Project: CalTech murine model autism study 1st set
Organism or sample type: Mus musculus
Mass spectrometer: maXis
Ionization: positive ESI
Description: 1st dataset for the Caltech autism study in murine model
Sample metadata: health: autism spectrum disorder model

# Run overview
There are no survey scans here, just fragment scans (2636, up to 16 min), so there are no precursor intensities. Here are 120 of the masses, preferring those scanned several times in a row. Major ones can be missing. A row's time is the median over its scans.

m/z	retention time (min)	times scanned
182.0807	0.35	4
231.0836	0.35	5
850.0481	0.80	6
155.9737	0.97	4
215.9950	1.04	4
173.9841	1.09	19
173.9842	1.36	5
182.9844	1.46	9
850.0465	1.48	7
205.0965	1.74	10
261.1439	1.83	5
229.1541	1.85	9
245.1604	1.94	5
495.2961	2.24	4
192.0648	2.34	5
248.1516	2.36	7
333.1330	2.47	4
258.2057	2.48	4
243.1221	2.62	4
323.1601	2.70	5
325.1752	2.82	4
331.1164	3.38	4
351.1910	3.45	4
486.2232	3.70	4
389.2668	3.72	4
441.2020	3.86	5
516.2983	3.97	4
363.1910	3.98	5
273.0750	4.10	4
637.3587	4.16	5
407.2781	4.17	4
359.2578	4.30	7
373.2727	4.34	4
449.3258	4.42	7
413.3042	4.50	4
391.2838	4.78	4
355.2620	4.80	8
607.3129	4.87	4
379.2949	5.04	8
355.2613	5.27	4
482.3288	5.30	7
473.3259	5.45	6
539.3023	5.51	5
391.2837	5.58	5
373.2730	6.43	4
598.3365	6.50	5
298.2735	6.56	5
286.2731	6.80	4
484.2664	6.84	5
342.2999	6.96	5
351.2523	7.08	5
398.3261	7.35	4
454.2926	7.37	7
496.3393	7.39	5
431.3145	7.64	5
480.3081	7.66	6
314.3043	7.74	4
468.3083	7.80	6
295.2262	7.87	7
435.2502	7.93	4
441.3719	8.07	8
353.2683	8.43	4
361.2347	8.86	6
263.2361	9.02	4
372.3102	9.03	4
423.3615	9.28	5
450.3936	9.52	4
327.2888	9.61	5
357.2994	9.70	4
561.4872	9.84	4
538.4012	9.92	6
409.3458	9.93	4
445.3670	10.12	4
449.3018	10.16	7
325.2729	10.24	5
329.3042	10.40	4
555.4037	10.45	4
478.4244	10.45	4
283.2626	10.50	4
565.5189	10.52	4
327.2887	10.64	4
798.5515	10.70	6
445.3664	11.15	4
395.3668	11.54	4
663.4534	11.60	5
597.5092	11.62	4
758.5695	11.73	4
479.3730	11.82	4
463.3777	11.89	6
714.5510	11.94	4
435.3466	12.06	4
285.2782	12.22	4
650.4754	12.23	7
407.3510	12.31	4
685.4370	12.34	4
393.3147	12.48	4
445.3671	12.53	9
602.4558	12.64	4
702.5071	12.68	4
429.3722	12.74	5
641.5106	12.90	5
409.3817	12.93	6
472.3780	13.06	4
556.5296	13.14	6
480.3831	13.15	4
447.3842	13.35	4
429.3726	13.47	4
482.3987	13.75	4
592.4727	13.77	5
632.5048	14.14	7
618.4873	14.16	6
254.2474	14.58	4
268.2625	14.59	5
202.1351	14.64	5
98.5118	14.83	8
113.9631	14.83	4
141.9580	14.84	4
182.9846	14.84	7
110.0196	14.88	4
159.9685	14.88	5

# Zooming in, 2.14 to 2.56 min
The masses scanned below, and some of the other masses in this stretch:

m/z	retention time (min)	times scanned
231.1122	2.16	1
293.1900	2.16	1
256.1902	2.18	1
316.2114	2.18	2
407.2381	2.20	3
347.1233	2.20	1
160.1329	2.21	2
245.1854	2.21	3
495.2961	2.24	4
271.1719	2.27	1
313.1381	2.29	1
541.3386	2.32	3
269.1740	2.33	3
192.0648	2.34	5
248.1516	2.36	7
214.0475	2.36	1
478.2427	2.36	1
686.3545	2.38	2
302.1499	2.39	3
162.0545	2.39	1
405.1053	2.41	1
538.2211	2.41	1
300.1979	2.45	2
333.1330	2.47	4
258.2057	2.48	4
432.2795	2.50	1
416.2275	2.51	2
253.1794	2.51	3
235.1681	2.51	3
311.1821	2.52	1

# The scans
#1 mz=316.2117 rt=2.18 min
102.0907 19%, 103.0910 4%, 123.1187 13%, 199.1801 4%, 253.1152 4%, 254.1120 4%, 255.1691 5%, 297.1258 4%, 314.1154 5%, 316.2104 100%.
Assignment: Ion formula C16H30NO5+; adduct and structure open. A better scan would help confirm this.

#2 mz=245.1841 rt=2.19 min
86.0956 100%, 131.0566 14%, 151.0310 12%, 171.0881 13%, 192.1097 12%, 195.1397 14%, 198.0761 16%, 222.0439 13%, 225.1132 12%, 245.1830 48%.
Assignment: Likely formula C12H24N2O3 ([M+H]+, ion C12H25N2O3+). A better scan would help confirm this.
Chance of each structure for C12H24N2O3 [M+H]+:
Leucylleucine, CC(C)CC(N)C(=O)NC(CC(C)C)C(=O)O: 0.08
H-Leu-Ile-OH, CCC(C)C(NC(=O)C(N)CC(C)C)C(=O)O: 0.05
not listed: 0.87
Peaks:
245.1830 C12H25N2O3+ (precursor)
86.0956 C5H12N+

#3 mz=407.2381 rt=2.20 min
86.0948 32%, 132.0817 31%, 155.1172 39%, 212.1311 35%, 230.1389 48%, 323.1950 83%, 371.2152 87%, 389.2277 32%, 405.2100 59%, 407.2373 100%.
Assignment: Ion formula probably C18H35N2O8+. A better scan would help confirm this.
Peaks:
407.2373 C18H35N2O8+ (precursor)
389.2277 C18H33N2O7+ (H2O lost)
371.2152 C18H31N2O6+ (2 H2O lost)
323.1950 C17H27N2O4+
230.1389 C11H20NO4+
212.1311 C14H16N2+•
155.1172 C8H15N2O+

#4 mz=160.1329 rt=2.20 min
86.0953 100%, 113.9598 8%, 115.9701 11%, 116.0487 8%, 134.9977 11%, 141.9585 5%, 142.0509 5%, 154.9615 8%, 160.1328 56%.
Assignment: Ion formula C8H18NO2+; adduct and structure open. A better scan would help confirm this.
Peaks:
160.1328 C8H18NO2+ (precursor)
86.0953 C5H12N+ (C3H6O2 lost)

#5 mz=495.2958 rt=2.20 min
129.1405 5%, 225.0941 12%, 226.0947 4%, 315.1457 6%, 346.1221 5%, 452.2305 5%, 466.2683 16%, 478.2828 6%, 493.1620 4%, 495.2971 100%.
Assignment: Ion formula C28H39N4O4+; adduct and structure open. A better scan would help confirm this.

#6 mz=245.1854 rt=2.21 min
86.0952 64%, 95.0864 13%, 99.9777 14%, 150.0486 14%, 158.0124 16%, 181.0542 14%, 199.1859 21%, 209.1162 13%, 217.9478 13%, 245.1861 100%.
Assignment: Ion formula C12H25N2O3+; adduct and structure open. A better scan would help confirm this.

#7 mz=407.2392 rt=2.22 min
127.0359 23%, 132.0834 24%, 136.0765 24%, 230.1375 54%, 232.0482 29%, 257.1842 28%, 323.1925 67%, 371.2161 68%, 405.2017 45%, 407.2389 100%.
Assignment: Ion formula probably C18H35N2O8+. A better scan would help confirm this.

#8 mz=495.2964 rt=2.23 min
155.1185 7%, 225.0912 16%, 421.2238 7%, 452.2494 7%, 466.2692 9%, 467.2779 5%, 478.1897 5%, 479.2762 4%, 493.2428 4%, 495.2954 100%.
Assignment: Ion formula probably C28H39N4O4+. A better scan would help confirm this.

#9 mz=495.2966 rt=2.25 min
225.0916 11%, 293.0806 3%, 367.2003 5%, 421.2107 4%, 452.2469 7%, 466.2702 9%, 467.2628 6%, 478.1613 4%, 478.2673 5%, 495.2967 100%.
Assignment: Ion formula probably C28H39N4O4+. A better scan would help confirm this.

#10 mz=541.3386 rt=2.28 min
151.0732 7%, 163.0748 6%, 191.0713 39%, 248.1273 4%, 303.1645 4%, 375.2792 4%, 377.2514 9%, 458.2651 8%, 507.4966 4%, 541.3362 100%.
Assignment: Ion formula probably C30H45N4O5+. A better scan would help confirm this.

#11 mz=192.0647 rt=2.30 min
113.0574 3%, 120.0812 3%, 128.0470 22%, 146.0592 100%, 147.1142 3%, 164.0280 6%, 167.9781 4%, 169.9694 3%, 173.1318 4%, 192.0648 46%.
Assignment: [M+H]+ of C10H9NO3, probably (2-oxo-2,3-dihydro-1H-indol-3-yl)acetic acid, O=C(O)CC1C(O)=Nc2ccccc21. A better scan would help confirm this.
Chance of each structure for C10H9NO3 [M+H]+:
(2-oxo-2,3-dihydro-1H-indol-3-yl)acetic acid, O=C(O)CC1C(O)=Nc2ccccc21: 0.82
not listed: 0.18
Peaks:
192.0648 C10H10NO3+ (precursor)
146.0592 C9H8NO+ (CH2O2 lost)

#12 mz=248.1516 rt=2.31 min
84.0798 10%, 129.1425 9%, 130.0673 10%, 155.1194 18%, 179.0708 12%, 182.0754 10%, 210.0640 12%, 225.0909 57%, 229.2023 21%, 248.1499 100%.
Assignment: Low-mass fragments fit 84.0798 C5H10N+.

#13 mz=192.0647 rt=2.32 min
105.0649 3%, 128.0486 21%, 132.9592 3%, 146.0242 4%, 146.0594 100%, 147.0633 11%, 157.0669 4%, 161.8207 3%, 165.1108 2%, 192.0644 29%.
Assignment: Likely formula C10H9NO3 ([M+H]+, ion C10H10NO3+). A better scan would help confirm this.
Chance of each structure for C10H9NO3 [M+H]+:
(2-oxo-2,3-dihydro-1H-indol-3-yl)acetic acid, O=C(O)CC1C(O)=Nc2ccccc21: 0.20
3-oxo-2,4-dihydro-1H-quinoline-2-carboxylic acid, O=C(O)C1Nc2ccccc2CC1=O: 0.06
2-oxo-1,2,3,4-tetrahydroquinoline-4-carboxylic acid, O=C(O)C1CC(O)=Nc2ccccc21: 0.03
5-hydroxyindole-3-acetic acid, O=C(O)Cc1c[nH]c2ccc(O)cc12: 0.03
not listed: 0.68
Peaks:
192.0644 C10H10NO3+ (precursor)
146.0594 C9H8NO+ (CH2O2 lost)
128.0486 C9H6N+ (CH2O2 + H2O lost)

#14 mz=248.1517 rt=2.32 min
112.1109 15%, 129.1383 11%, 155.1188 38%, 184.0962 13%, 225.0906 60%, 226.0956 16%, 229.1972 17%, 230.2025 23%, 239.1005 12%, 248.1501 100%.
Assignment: Low-mass fragments fit 129.1383 C7H17N2+.

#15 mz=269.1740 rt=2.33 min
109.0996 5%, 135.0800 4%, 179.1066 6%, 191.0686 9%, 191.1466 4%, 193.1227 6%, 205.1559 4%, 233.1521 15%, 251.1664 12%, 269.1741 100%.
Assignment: Neutral losses: 2 H2O to 233.1521. Low-mass fragments fit 135.0800 C9H11O+.

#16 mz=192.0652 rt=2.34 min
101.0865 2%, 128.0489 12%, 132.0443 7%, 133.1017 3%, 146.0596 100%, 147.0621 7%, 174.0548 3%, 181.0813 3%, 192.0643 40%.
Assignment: Ion formula C10H10NO3+; adduct and structure open.
Peaks:
146.0596 C9H8NO+ (CH2O2 lost)
132.0443 C8H6NO+ (C2H4O2 lost)
128.0489 C9H6N+ (CH2O2 + H2O lost)

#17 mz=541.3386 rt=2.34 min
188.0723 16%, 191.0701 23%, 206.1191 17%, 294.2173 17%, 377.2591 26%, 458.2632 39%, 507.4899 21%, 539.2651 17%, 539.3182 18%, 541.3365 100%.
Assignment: Ion formula C30H45N4O5+; adduct and structure open. A better scan would help confirm this.

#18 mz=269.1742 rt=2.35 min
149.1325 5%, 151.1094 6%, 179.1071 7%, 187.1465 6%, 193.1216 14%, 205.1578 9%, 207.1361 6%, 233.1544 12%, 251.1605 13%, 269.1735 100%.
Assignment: Ion formula C15H25O4+; adduct and structure open.

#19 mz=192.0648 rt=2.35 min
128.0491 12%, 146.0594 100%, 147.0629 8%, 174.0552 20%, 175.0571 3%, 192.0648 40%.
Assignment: Ion formula C10H10NO3+; adduct and structure open.
Peaks:
192.0648 C10H10NO3+ (precursor)
174.0552 C10H8NO2+ (H2O lost)
146.0594 C9H8NO+ (CH2O2 lost)
128.0491 C9H6N+ (CH2O2 + H2O lost)

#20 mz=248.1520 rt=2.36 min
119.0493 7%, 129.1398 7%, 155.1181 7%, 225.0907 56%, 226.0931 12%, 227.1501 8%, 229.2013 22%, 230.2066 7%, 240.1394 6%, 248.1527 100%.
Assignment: Low-mass fragments fit 155.1181 C8H15N2O+.

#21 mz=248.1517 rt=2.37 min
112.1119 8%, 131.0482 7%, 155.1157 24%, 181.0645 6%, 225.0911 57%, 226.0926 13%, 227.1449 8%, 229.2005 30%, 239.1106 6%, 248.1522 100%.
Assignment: Low-mass fragments fit 112.1119 C7H14N+.

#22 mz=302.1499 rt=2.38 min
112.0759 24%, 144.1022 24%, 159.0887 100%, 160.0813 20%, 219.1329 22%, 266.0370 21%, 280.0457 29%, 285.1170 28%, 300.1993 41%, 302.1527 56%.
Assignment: Low-mass fragments fit 144.1022 C7H14NO2+, 112.0759 C6H10NO+.

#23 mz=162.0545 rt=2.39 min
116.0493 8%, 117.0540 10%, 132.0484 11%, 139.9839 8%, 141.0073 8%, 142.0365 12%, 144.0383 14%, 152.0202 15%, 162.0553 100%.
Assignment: Ion formula C9H8NO2+; adduct and structure open.

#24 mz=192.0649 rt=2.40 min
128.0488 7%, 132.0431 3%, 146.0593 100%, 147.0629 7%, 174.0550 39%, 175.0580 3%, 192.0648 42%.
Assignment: Ion formula C10H10NO3+; adduct and structure open.
Peaks:
192.0648 C10H10NO3+ (precursor)
174.0550 C10H8NO2+ (H2O lost)
146.0593 C9H8NO+ (CH2O2 lost)
128.0488 C9H6N+ (CH2O2 + H2O lost)

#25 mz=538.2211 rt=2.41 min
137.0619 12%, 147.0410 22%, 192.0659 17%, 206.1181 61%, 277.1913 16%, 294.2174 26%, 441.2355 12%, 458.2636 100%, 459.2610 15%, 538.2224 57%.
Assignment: Neutral losses: SO3 to 458.2636.

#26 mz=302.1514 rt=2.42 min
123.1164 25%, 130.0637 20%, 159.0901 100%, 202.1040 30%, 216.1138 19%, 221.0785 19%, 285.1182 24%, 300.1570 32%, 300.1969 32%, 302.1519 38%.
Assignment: Low-mass fragments fit 123.1164 C9H15+.

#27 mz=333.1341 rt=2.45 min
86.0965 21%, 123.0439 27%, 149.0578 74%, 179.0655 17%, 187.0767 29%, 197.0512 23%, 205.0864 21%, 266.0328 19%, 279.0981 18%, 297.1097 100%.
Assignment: Neutral losses: C6H10O4 to 187.0767. Low-mass fragments fit 123.0439 C7H7O2+, 86.0965 C5H12N+.

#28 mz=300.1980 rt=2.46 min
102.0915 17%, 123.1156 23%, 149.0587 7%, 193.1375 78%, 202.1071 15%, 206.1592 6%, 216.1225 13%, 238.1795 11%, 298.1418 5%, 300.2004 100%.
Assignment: Low-mass fragments fit 102.0915 C5H12NO+.

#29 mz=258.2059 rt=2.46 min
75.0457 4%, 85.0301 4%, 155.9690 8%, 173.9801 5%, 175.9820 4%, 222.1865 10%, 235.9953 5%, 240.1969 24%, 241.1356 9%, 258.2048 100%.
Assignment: Ion formula probably C14H28NO3+.

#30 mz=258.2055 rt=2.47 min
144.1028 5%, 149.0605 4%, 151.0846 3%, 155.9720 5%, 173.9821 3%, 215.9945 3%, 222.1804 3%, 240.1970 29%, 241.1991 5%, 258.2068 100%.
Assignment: Ion formula probably C14H28NO3+. A better scan would help confirm this.

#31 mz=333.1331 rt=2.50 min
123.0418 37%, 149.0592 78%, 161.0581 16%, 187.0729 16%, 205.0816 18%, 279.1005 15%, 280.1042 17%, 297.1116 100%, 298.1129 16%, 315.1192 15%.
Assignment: Ion formula C18H21O6+; adduct and structure open.
Peaks:
297.1116 C18H17O4+ (2 H2O lost)
279.1005 C18H15O3+ (3 H2O lost)
149.0592 C9H9O2+

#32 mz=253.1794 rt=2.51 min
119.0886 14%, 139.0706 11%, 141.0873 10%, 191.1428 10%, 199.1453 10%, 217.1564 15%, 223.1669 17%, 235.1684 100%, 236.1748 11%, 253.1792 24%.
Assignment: Ion formula C15H25O3+; adduct and structure open.
Peaks:
253.1792 C15H25O3+ (precursor)
235.1684 C15H23O2+ (H2O lost)
191.1428 C13H19O+ (C2H6O2 lost)

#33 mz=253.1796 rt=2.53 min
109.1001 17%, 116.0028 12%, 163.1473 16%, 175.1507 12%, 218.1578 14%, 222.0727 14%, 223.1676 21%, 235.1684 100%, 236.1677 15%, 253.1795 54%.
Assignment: Ion formula C15H25O3+; adduct and structure open.
Peaks:
253.1795 C15H25O3+ (precursor)
235.1684 C15H23O2+ (H2O lost)
223.1676 C14H23O2+ (CH2O lost)
163.1473 C12H19+ (C3H6O3 lost)
109.1001 C8H13+

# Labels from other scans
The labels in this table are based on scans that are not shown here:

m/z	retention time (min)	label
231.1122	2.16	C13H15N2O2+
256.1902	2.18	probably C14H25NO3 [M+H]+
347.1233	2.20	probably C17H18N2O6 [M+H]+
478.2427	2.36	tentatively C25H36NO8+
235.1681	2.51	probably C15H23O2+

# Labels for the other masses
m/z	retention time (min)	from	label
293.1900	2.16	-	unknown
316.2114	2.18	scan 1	probably C16H30NO5+
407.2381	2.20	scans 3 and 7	tentatively C18H35N2O8+
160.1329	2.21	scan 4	probably C8H18NO2+
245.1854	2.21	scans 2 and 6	probably C12H24N2O3 [M+H]+
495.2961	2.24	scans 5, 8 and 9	probably C28H39N4O4+
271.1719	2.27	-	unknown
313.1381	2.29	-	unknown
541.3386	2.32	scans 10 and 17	tentatively C30H45N4O5+
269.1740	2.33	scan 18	probably C15H25O4+
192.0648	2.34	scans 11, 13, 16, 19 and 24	likely (2-oxo-2,3-dihydro-1H-indol-3-yl)acetic acid, C10H9NO3 [M+H]+
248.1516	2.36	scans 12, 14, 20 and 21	unknown
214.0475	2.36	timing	probably [M+Na]+ of the molecule that gives 192.0648 (likely (2-oxo-2,3-dihydro-1H-indol-3-yl)acetic acid)
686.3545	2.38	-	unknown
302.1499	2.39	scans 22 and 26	unknown
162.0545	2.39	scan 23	probably C9H8NO2+
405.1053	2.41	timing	probably [2M+Na]+ of the molecule that gives 192.0648 (likely (2-oxo-2,3-dihydro-1H-indol-3-yl)acetic acid)
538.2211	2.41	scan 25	unknown
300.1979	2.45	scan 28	unknown
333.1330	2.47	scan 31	C18H21O6+
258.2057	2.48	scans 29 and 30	tentatively C14H28NO3+
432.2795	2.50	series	probably an ethoxylated polymer, in a series with steps of C2H4O
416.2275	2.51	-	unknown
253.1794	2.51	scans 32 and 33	C15H25O3+
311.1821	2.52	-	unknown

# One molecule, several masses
- At 2.34 min, 3 masses probably come from one molecule, likely (2-oxo-2,3-dihydro-1H-indol-3-yl)acetic acid (C10H9NO3): 192.0648 [M+H]+, 214.0475 [M+Na]+ and 405.1053 [2M+Na]+.